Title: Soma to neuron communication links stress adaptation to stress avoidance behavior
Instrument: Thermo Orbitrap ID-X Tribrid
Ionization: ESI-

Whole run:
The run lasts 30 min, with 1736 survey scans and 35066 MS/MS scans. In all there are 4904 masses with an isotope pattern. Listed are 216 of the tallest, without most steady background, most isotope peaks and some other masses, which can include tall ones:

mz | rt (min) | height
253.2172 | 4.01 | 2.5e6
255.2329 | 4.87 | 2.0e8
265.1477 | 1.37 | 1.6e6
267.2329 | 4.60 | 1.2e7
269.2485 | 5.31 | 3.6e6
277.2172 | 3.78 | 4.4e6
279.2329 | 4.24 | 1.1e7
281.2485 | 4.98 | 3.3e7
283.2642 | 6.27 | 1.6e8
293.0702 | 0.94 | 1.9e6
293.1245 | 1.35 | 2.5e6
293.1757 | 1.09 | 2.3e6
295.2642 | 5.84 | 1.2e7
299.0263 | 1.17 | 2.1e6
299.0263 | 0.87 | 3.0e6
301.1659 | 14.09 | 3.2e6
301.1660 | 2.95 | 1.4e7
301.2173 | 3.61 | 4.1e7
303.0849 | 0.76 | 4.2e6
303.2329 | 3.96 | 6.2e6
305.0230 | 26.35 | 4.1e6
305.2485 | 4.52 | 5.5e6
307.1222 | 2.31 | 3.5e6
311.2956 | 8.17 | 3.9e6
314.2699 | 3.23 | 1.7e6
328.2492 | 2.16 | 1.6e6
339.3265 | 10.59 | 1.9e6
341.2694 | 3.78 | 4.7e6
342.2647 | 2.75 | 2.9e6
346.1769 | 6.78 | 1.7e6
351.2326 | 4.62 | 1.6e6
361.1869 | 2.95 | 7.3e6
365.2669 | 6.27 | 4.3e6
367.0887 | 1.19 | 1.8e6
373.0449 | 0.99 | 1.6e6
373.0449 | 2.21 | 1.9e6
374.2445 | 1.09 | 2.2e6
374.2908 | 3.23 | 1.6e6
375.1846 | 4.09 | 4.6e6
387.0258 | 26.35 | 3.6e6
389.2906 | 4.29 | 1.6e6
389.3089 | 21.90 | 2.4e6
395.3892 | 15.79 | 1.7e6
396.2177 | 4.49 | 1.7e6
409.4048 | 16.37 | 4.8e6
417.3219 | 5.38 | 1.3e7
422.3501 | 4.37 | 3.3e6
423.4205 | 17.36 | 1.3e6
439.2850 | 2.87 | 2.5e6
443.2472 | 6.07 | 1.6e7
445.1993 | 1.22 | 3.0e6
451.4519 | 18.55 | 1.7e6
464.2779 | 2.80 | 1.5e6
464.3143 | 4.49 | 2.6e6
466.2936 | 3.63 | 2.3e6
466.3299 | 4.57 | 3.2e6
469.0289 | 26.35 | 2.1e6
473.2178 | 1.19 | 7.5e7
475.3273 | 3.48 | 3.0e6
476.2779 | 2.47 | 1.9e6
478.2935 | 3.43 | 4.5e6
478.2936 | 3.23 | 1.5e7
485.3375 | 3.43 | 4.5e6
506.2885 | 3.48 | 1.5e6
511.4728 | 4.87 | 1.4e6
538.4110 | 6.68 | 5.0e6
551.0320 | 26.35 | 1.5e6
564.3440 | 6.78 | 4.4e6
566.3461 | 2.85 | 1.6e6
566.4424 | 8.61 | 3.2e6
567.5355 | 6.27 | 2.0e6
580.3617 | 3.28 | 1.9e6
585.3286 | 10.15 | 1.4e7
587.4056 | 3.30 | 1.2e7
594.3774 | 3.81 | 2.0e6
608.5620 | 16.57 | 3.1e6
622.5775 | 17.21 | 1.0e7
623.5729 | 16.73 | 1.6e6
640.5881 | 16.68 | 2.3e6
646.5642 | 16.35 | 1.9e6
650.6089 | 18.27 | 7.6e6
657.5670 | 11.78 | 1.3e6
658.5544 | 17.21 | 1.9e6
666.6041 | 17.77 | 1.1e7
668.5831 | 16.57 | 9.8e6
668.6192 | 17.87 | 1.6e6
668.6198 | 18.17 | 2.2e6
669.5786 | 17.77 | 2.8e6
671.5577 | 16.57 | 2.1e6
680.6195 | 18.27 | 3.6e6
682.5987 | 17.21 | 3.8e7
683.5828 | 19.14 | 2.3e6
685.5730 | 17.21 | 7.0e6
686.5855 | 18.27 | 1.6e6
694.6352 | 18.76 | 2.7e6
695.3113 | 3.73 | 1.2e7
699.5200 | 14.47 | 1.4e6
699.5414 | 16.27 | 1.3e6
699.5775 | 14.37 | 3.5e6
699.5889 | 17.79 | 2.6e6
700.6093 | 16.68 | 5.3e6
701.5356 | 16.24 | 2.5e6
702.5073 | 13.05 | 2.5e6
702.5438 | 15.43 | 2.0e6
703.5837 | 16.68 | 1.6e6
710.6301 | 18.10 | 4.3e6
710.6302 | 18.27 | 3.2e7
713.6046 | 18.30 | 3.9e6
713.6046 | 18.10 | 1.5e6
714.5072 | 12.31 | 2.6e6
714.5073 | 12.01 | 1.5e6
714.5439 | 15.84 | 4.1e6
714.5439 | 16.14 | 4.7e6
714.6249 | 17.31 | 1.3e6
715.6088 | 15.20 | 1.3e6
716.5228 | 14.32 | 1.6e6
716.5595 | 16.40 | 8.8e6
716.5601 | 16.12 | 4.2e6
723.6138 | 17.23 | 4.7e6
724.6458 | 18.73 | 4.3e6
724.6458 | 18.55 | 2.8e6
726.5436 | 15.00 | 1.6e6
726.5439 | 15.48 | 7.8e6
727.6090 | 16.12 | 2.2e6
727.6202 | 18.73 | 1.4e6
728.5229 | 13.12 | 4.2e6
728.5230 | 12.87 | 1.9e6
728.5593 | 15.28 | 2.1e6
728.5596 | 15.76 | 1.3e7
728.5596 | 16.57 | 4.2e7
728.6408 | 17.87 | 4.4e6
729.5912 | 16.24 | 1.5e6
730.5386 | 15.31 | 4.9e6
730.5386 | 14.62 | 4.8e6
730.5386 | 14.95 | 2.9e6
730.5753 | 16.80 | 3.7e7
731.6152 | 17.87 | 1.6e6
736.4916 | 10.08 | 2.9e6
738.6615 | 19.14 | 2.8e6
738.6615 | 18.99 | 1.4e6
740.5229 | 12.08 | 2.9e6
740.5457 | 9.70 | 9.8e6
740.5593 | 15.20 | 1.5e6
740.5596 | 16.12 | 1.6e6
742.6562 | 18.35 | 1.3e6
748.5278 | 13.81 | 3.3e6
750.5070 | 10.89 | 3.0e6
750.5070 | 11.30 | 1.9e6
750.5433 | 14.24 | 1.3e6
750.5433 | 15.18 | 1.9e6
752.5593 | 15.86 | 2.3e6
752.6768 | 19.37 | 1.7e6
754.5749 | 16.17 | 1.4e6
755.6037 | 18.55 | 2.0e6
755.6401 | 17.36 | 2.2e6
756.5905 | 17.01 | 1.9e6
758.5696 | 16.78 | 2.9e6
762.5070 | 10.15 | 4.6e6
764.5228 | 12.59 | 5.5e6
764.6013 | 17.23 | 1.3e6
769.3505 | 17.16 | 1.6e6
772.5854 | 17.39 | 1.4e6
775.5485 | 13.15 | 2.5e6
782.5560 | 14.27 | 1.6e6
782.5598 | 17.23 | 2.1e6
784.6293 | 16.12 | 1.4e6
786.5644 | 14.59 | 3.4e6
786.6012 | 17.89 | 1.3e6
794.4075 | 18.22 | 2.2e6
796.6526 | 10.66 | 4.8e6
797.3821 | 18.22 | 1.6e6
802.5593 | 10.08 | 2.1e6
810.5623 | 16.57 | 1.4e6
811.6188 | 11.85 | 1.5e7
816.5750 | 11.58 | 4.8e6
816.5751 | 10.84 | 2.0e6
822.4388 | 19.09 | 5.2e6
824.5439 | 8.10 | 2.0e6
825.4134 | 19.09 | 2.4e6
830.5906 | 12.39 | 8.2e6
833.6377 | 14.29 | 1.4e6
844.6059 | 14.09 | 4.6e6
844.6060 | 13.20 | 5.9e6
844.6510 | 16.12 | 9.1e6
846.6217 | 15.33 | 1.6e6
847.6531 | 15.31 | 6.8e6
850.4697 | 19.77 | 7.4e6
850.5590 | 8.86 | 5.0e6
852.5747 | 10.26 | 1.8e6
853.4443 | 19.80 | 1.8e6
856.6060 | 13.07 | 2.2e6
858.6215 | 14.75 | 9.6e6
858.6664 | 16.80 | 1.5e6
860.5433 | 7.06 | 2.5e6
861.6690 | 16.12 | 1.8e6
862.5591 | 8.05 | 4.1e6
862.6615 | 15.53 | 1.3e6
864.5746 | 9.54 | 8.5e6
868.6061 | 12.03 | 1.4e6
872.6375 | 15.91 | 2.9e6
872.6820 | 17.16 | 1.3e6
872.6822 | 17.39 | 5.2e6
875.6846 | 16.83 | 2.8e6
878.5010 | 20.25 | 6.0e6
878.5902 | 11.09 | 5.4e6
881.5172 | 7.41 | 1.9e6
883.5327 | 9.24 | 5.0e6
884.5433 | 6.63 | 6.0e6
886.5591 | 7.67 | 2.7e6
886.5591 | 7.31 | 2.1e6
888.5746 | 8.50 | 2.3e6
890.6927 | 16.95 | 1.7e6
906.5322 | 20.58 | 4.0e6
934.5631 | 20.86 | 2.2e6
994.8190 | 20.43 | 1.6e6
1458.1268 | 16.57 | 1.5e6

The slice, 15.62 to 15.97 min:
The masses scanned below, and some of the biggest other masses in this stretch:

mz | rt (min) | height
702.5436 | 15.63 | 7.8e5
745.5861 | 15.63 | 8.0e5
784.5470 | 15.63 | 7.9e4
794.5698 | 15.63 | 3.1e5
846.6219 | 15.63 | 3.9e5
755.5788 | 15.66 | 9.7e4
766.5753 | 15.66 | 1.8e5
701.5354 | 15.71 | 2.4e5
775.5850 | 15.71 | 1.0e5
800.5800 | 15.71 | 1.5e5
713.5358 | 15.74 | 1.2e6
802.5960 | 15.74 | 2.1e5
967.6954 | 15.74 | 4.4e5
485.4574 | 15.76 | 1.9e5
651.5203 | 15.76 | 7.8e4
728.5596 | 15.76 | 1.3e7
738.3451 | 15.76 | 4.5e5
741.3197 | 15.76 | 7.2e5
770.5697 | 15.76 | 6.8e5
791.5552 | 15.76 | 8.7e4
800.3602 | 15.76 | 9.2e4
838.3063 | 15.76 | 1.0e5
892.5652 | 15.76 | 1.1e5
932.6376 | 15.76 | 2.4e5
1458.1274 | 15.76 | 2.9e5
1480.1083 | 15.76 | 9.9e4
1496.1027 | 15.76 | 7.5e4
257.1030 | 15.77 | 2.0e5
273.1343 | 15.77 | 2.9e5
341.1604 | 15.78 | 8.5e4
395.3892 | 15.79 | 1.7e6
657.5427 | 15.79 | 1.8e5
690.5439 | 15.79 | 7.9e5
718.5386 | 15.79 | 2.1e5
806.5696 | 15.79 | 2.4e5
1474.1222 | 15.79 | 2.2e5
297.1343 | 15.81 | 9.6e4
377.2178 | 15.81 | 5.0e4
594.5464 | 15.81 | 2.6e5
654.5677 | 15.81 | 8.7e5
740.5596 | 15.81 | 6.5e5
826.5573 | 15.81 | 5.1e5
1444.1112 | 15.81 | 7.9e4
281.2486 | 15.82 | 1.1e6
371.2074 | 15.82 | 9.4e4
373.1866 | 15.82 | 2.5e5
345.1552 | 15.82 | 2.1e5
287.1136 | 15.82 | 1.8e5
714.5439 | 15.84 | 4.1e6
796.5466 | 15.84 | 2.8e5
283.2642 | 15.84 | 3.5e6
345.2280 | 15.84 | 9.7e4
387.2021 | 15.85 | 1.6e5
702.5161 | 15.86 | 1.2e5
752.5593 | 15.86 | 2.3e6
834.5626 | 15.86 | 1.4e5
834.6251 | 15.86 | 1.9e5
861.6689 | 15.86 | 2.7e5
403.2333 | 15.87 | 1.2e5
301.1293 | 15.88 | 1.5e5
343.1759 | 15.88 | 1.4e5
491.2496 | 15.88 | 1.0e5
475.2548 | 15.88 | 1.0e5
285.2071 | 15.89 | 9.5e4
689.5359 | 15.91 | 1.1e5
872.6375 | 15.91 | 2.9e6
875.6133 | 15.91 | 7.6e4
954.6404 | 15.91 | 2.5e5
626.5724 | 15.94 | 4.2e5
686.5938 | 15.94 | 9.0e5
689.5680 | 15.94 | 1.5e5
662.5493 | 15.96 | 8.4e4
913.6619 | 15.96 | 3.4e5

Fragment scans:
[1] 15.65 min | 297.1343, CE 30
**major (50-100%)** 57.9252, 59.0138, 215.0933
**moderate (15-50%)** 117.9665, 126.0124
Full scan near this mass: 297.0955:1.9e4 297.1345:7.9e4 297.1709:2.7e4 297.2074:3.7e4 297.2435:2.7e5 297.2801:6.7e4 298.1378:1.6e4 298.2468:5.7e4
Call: Ion formula probably C15H21O6-. Confidence 0.71. The spectrum may be mixed.
Peak formulas, by exact mass: 59.0138: C2H3O2- | 215.0933: C10H15O5- (C5H6O lost)

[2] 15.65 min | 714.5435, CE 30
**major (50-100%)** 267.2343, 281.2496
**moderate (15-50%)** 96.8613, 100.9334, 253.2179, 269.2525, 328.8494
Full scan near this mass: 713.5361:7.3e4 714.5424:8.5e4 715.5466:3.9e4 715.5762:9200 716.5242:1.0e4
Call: Ion formula C40H77NO7P-; adduct and structure open.

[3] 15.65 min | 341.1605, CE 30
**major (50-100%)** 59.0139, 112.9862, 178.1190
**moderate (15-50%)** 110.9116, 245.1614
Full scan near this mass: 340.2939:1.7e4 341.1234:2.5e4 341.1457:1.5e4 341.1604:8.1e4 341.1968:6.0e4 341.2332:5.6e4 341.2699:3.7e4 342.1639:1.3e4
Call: Ion formula probably C17H25O7-. The spectrum may be mixed.

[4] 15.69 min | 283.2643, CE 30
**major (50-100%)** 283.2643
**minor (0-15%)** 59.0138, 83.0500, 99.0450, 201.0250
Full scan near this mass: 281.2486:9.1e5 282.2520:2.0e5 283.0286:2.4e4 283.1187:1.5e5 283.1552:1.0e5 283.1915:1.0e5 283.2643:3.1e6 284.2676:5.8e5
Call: Ion formula probably C18H35O2-. Confidence 0.53.
Peak formulas, by exact mass: 59.0138: C2H3O2- | 83.0500: C5H7O- | 99.0450: C5H7O2- | 283.2643: C18H35O2- precursor

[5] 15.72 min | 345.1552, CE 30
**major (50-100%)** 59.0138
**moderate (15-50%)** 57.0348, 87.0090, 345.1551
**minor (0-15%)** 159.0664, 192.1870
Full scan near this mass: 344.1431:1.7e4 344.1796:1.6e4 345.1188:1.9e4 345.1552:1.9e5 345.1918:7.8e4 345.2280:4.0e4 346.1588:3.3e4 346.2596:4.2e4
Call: Ion formula C16H25O8-; adduct and structure open. Confidence 0.90.
Peak formulas, by exact mass: 57.0348: C3H5O- | 59.0138: C2H3O2- | 87.0090: C3H3O3- | 159.0664: C7H11O4- | 345.1551: C16H25O8- precursor

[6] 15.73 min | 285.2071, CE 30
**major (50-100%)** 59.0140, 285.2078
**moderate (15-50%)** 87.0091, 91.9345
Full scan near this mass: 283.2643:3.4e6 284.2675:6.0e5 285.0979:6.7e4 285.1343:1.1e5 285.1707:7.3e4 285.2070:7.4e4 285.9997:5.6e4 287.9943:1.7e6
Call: Ion formula C16H29O4-; adduct and structure open. Confidence 0.92.
Peak formulas, by exact mass: 59.0140: C2H3O2- | 87.0091: C3H3O3- | 285.2078: C16H29O4- precursor

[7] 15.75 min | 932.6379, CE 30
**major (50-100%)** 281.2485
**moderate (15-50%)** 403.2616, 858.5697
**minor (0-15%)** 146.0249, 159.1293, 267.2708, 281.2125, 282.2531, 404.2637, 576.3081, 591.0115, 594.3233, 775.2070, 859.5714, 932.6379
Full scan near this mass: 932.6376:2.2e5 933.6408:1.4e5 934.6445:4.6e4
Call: Tentatively the lipid PC 44:7 (C52H90NO8P, [M+HCOO]-). A better scan would help confirm this. Confidence 0.67.
Peak formulas, by exact mass: 281.2485: C18H33O2- | 403.2616: C21H40O5P- | 932.6379: C53H91NO10P- precursor

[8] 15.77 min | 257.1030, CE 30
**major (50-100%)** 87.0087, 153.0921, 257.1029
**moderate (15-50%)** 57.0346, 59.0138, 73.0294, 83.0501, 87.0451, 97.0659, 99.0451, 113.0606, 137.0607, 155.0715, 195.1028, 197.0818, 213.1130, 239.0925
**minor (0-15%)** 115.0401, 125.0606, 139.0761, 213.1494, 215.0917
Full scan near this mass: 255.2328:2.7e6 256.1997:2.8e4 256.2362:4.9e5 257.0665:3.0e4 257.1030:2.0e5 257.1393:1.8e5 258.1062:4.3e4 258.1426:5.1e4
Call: Ion formula C12H17O6-; adduct and structure open. Confidence 0.99.
Peak formulas, by exact mass: 57.0346: C3H5O- | 59.0138: C2H3O2- | 73.0294: C3H5O2- | 83.0501: C5H7O- | 87.0087: C3H3O3- | 87.0451: C4H7O2- | 97.0659: C6H9O- | 99.0451: C5H7O2- | 113.0606: C6H9O2- | 115.0401: C5H7O3- | 125.0606: C7H9O2- | 137.0607: C8H9O2- | 139.0761: C8H11O2- | 153.0921: C9H13O2- | 155.0715: C8H11O3- | 195.1028: C11H15O3- (CH2O3 lost) | 197.0818: C10H13O4- (C2H4O2 lost) | 213.1130: C11H17O4- (CO2 lost) | 215.0917: C10H15O5- (C2H2O lost) | 239.0925: C12H15O5- (H2O lost) | 257.1029: C12H17O6- precursor

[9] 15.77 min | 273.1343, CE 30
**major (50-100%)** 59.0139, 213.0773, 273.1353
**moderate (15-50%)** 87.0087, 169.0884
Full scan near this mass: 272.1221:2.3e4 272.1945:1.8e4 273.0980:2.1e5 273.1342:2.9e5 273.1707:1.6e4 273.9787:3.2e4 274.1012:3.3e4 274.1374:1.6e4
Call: Ion formula C13H21O6-; adduct and structure open. Confidence 1.00.
Peak formulas, by exact mass: 59.0139: C2H3O2- | 87.0087: C3H3O3- | 213.0773: C10H13O5- (C3H8O lost) | 273.1353: C13H21O6- precursor

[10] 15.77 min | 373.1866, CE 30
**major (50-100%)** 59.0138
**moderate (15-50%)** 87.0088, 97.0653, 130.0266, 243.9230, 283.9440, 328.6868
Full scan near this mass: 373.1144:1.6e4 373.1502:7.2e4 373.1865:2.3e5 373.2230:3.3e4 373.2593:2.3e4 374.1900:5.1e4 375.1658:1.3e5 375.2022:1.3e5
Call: Ion formula C18H29O8-; adduct and structure open. Confidence 0.98.
Peak formulas, by exact mass: 59.0138: C2H3O2- | 87.0088: C3H3O3- | 97.0653: C6H9O-

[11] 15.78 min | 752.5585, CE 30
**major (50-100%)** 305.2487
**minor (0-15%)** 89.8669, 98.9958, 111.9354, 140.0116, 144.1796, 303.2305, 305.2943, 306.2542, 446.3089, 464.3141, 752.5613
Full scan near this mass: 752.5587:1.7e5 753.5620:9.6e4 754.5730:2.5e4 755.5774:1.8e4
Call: Likely formula C43H80NO7P ([M-H]-, ion C43H79NO7P-). Confidence 0.98. Class: Glycerophospholipids.
Peak formulas, by exact mass: 305.2487: C20H33O2- | 464.3141: C23H47NO6P- | 752.5613: C43H79NO7P- precursor

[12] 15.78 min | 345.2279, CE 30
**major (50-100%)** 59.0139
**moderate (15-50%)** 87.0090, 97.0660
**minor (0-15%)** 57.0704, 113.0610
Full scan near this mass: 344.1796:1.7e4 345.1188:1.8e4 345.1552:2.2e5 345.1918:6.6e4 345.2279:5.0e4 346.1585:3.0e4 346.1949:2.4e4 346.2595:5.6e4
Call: Ion formula C18H33O6-; adduct and structure open. Confidence 0.98.
Peak formulas, by exact mass: 57.0704: C4H9- | 59.0139: C2H3O2- | 87.0090: C3H3O3- | 97.0660: C6H9O- | 113.0610: C6H9O2-

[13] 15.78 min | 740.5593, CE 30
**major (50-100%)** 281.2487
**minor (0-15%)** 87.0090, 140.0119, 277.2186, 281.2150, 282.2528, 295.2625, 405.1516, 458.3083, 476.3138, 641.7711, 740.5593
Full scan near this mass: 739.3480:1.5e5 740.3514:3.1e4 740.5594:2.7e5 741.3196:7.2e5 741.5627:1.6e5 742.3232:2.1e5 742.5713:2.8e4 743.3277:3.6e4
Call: Ion formula probably C42H79NO7P-.
Peak formulas, by exact mass: 281.2487: C18H33O2- | 476.3138: C24H47NO6P- | 740.5593: C42H79NO7P- precursor

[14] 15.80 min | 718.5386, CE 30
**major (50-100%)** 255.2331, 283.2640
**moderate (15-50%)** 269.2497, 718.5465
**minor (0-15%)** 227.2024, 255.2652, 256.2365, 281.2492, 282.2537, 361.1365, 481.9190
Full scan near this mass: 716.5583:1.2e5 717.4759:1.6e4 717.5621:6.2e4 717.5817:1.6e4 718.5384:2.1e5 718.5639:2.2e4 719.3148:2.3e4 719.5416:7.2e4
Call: [M-H]- of PE 34:0, C39H78NO8P. Confidence 0.96.
Peak formulas, by exact mass: 227.2024: C14H27O2- | 255.2331: C16H31O2- | 281.2492: C18H33O2- | 283.2640: C18H35O2- | 718.5465: C39H77NO8P- precursor

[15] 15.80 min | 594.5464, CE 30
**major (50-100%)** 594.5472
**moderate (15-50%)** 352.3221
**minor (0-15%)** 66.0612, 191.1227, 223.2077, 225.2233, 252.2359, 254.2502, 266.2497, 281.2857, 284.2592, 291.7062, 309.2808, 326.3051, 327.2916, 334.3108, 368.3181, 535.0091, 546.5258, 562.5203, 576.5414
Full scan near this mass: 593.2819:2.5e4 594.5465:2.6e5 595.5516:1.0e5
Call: [M-H]- of Cer 37:1;O3, C37H73NO4. Confidence 0.90.
Peak formulas, by exact mass: 223.2077: C15H27O- | 225.2233: C15H29O- | 266.2497: C17H32NO- | 281.2857: C19H37O- | 284.2592: C17H34NO2- | 309.2808: C20H37O2- | 334.3108: C22H40NO- | 352.3221: C22H42NO2- | 368.3181: C22H42NO3- | 546.5258: C36H68NO2- (CH4O2 lost) | 562.5203: C36H68NO3- (CH4O lost) | 594.5472: C37H72NO4- precursor

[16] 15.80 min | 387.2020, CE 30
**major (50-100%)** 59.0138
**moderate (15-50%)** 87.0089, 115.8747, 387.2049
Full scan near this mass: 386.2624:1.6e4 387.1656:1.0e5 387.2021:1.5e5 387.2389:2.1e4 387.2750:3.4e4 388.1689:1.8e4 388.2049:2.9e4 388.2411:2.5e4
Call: Ion formula C19H31O8-; adduct and structure open. Confidence 0.94.
Peak formulas, by exact mass: 59.0138: C2H3O2- | 87.0089: C3H3O3- | 387.2049: C19H31O8- precursor

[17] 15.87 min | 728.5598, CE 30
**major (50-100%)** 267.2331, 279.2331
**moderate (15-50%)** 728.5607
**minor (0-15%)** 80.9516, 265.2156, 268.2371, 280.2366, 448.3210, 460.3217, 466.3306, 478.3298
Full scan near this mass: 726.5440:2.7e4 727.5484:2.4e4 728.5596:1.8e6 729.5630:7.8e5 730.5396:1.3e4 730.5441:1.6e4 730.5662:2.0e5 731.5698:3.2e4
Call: Likely formula C41H80NO7P ([M-H]-, ion C41H79NO7P-). Confidence 0.99. Class: Glycerophospholipids.
Peak formulas, by exact mass: 267.2331: C17H31O2- | 279.2331: C18H31O2- | 448.3210: C23H47NO5P- | 466.3306: C23H49NO6P- | 728.5607: C41H79NO7P- precursor

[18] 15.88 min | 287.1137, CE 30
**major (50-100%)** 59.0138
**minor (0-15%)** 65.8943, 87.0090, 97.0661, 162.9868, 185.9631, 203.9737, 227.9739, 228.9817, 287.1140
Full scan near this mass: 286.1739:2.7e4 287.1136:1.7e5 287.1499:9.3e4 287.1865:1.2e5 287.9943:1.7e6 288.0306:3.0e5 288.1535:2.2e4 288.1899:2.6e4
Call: Ion formula probably C13H19O7-. Confidence 0.56. The spectrum may be mixed.
Peak formulas, by exact mass: 59.0138: C2H3O2- | 87.0090: C3H3O3- | 97.0661: C6H9O- | 287.1140: C13H19O7- precursor

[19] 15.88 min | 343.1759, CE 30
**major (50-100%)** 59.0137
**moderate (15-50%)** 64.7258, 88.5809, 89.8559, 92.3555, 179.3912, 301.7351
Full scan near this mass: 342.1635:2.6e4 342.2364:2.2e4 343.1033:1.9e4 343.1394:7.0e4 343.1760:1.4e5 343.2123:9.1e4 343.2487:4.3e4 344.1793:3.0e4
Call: Ion formula C17H27O7-; adduct and structure open. A better scan would help confirm this. The spectrum may be mixed.

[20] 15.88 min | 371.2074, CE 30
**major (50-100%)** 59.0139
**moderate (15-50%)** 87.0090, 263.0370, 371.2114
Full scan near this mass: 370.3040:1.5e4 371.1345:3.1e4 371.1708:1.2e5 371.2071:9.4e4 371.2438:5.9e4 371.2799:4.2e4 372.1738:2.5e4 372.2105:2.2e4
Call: Ion formula probably C19H31O7-. Confidence 0.87. The spectrum may be mixed.
Peak formulas, by exact mass: 59.0139: C2H3O2- | 87.0090: C3H3O3- | 371.2114: C19H31O7- precursor

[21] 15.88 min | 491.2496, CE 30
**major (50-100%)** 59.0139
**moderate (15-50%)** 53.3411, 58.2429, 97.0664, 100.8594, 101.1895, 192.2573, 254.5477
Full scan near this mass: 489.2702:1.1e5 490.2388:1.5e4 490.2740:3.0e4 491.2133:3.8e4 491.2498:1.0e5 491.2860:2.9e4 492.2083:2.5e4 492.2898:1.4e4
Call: Ion formula probably C23H39O11-. This ion alone may not settle the call. Some main peaks are unassigned, so the spectrum may be mixed.

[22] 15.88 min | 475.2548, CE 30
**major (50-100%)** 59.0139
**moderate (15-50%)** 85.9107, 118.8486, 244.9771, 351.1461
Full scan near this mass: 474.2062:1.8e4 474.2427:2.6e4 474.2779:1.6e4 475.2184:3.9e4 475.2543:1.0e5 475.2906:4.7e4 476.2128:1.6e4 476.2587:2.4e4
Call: Ion formula C23H39O10-; adduct and structure open. A better scan would help confirm this. The spectrum may be mixed.

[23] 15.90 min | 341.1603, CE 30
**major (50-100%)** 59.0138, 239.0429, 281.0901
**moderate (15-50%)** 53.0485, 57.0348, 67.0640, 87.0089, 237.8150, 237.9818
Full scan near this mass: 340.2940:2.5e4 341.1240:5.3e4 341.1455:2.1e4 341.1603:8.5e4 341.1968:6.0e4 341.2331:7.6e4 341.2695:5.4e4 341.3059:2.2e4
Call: Ion formula probably C17H25O7-. The spectrum may be mixed.

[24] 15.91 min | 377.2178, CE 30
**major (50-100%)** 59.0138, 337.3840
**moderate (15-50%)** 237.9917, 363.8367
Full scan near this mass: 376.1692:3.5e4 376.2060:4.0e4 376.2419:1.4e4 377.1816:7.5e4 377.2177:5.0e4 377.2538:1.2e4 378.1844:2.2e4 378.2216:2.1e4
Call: Ion formula probably C18H33O8-. Some main peaks are unassigned, so the spectrum may be mixed. The spectrum may be mixed.

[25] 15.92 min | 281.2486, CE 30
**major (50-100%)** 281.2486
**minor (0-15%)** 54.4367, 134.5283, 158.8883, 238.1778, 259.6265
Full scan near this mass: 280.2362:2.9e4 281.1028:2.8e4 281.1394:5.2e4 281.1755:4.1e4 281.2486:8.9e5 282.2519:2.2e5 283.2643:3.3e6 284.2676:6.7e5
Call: Ion formula probably C18H33O2-. Possibly formed in the source.

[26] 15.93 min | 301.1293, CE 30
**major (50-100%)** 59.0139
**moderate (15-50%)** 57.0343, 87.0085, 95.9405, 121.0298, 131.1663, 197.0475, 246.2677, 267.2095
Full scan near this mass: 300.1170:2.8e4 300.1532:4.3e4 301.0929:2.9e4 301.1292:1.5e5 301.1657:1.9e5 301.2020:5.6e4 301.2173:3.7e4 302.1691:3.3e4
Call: Ion formula C14H21O7-; adduct and structure open. A better scan would help confirm this. Confidence 0.96. The spectrum may be mixed.
Peak formulas, by exact mass: 57.0343: C3H5O- | 59.0139: C2H3O2- | 87.0085: C3H3O3- | 121.0298: C7H5O2-

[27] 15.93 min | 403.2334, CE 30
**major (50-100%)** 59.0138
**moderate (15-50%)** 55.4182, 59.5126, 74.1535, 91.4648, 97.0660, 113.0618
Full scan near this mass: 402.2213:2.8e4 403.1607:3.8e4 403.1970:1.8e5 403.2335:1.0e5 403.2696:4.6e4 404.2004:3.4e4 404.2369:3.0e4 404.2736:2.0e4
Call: Ion formula C20H35O8-; adduct and structure open. Confidence 0.98. The spectrum may be mixed.
Peak formulas, by exact mass: 59.0138: C2H3O2- | 97.0660: C6H9O-

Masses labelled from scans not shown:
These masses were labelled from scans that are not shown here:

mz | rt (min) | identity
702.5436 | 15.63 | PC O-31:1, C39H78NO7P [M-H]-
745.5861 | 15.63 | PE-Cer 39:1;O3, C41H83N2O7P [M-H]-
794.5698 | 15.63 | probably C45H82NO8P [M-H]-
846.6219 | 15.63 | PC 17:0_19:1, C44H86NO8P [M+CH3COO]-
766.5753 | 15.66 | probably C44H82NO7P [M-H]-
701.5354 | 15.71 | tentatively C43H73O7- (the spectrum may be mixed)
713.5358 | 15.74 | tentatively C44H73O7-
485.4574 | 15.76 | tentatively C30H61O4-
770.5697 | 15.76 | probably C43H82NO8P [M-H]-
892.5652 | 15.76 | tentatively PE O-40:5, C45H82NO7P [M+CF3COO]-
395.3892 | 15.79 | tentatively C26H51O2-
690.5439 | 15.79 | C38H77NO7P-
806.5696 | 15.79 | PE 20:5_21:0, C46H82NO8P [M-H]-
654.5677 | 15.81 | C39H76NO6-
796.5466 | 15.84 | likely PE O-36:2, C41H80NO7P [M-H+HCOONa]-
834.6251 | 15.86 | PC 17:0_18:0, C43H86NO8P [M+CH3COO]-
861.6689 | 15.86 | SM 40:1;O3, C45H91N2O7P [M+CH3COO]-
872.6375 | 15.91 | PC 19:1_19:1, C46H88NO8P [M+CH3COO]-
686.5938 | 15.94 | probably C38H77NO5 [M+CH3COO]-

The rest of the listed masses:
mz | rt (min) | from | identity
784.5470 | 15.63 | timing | probably [M-H+CH3COONa]- of the molecule that gives 702.5436 (PC O-31:1)
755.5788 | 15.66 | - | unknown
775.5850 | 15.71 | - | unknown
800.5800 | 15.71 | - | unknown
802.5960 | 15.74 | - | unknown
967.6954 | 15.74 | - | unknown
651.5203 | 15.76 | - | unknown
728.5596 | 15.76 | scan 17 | probably C41H80NO7P [M-H]-
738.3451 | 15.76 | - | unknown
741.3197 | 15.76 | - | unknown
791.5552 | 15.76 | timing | probably [M+NO3]- of the molecule that gives 728.5596 (C41H80NO7P)
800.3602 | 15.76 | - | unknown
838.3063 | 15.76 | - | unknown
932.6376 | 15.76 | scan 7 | tentatively PC 44:7, C52H90NO8P [M+HCOO]-
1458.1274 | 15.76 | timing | probably [2M-H]- of the molecule that gives 728.5596 (C41H80NO7P)
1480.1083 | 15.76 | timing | probably [2M+Na-2H]- of the molecule that gives 728.5596 (C41H80NO7P)
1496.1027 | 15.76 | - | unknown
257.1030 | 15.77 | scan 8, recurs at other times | C12H17O6- (perhaps background, or a peak's tail)
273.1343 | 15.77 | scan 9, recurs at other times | C13H21O6- (perhaps background, or a peak's tail)
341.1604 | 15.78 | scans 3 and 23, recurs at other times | tentatively C17H25O7- (the spectrum may be mixed) (perhaps background, or a peak's tail)
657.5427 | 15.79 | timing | probably [M+NO3]- of the molecule that gives 594.5464 (Cer 37:1;O3)
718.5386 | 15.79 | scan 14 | PE 34:0, C39H78NO8P [M-H]-
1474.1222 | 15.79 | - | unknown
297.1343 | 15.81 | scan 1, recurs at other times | tentatively C15H21O6- (the spectrum may be mixed) (perhaps background, or a peak's tail)
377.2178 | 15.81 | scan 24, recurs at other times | tentatively C18H33O8- (the spectrum may be mixed) (perhaps background, or a peak's tail)
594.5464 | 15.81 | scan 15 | Cer 37:1;O3, C37H73NO4 [M-H]-
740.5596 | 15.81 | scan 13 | tentatively C42H79NO7P-
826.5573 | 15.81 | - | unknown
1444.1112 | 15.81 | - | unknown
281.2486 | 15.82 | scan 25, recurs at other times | tentatively C18H33O2- (perhaps background, or a peak's tail)
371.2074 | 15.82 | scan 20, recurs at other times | tentatively C19H31O7- (the spectrum may be mixed) (perhaps background, or a peak's tail)
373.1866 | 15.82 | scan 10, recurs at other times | C18H29O8- (perhaps background, or a peak's tail)
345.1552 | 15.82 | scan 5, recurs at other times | C16H25O8- (perhaps background, or a peak's tail)
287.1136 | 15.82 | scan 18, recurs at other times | tentatively C13H19O7- (the spectrum may be mixed) (perhaps background, or a peak's tail)
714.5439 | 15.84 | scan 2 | probably C40H77NO7P-
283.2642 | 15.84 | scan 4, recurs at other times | tentatively C18H35O2- (perhaps background, or a peak's tail)
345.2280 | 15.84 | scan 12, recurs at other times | C18H33O6- (perhaps background, or a peak's tail)
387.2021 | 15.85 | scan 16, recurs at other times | C19H31O8- (perhaps background, or a peak's tail)
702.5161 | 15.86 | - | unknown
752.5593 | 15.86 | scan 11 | probably C43H80NO7P [M-H]-
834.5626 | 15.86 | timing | probably [M-H+CH3COONa]- of the molecule that gives 752.5593 (C43H80NO7P)
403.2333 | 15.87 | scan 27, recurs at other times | C20H35O8- (the spectrum may be mixed) (perhaps background, or a peak's tail)
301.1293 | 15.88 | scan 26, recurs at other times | probably C14H21O7- (the spectrum may be mixed) (perhaps background, or a peak's tail)
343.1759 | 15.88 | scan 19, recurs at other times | probably C17H27O7- (the spectrum may be mixed) (perhaps background, or a peak's tail)
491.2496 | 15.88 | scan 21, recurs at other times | tentatively C23H39O11- (the spectrum may be mixed) (perhaps background, or a peak's tail)
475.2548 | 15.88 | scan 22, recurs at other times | probably C23H39O10- (the spectrum may be mixed) (perhaps background, or a peak's tail)
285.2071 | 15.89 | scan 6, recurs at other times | C16H29O4- (perhaps background, or a peak's tail)
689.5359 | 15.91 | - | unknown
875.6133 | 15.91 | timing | probably [M+NO3]- of the molecule that gives 872.6375 (PC 19:1_19:1)
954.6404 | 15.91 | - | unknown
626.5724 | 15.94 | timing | probably [M-H]- of the molecule that gives 686.5938 (C38H77NO5)
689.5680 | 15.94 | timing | probably [M+NO3]- of the molecule that gives 686.5938 (C38H77NO5)
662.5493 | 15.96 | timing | probably [M+Cl]- of the molecule that gives 686.5938 (C38H77NO5)
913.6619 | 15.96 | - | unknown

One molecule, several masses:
- At 15.63 min, 2 masses probably come from one molecule, PC O-31:1 (C39H78NO7P): 702.5436 [M-H]- and 784.5470 [M-H+CH3COONa]-.
- At 15.76 min, 4 masses probably come from one molecule, C41H80NO7P: 728.5596 [M-H]-, 791.5552 [M+NO3]-, 1458.1274 [2M-H]- and 1480.1083 [2M+Na-2H]-.
- At 15.81 min, 2 masses probably come from one molecule, Cer 37:1;O3 (C37H73NO4): 594.5464 [M-H]- and 657.5427 [M+NO3]-.
- At 15.86 min, 2 masses probably come from one molecule, C43H80NO7P: 752.5593 [M-H]- and 834.5626 [M-H+CH3COONa]-.
- At 15.91 min, 2 masses probably come from one molecule, PC 19:1_19:1 (C46H88NO8P): 872.6375 [M+CH3COO]- and 875.6133 [M+NO3]-.
- At 15.94 min, 4 masses probably come from one molecule, C38H77NO5: 686.5938 [M+CH3COO]-, 626.5724 [M-H]-, 662.5493 [M+Cl]- and 689.5680 [M+NO3]-.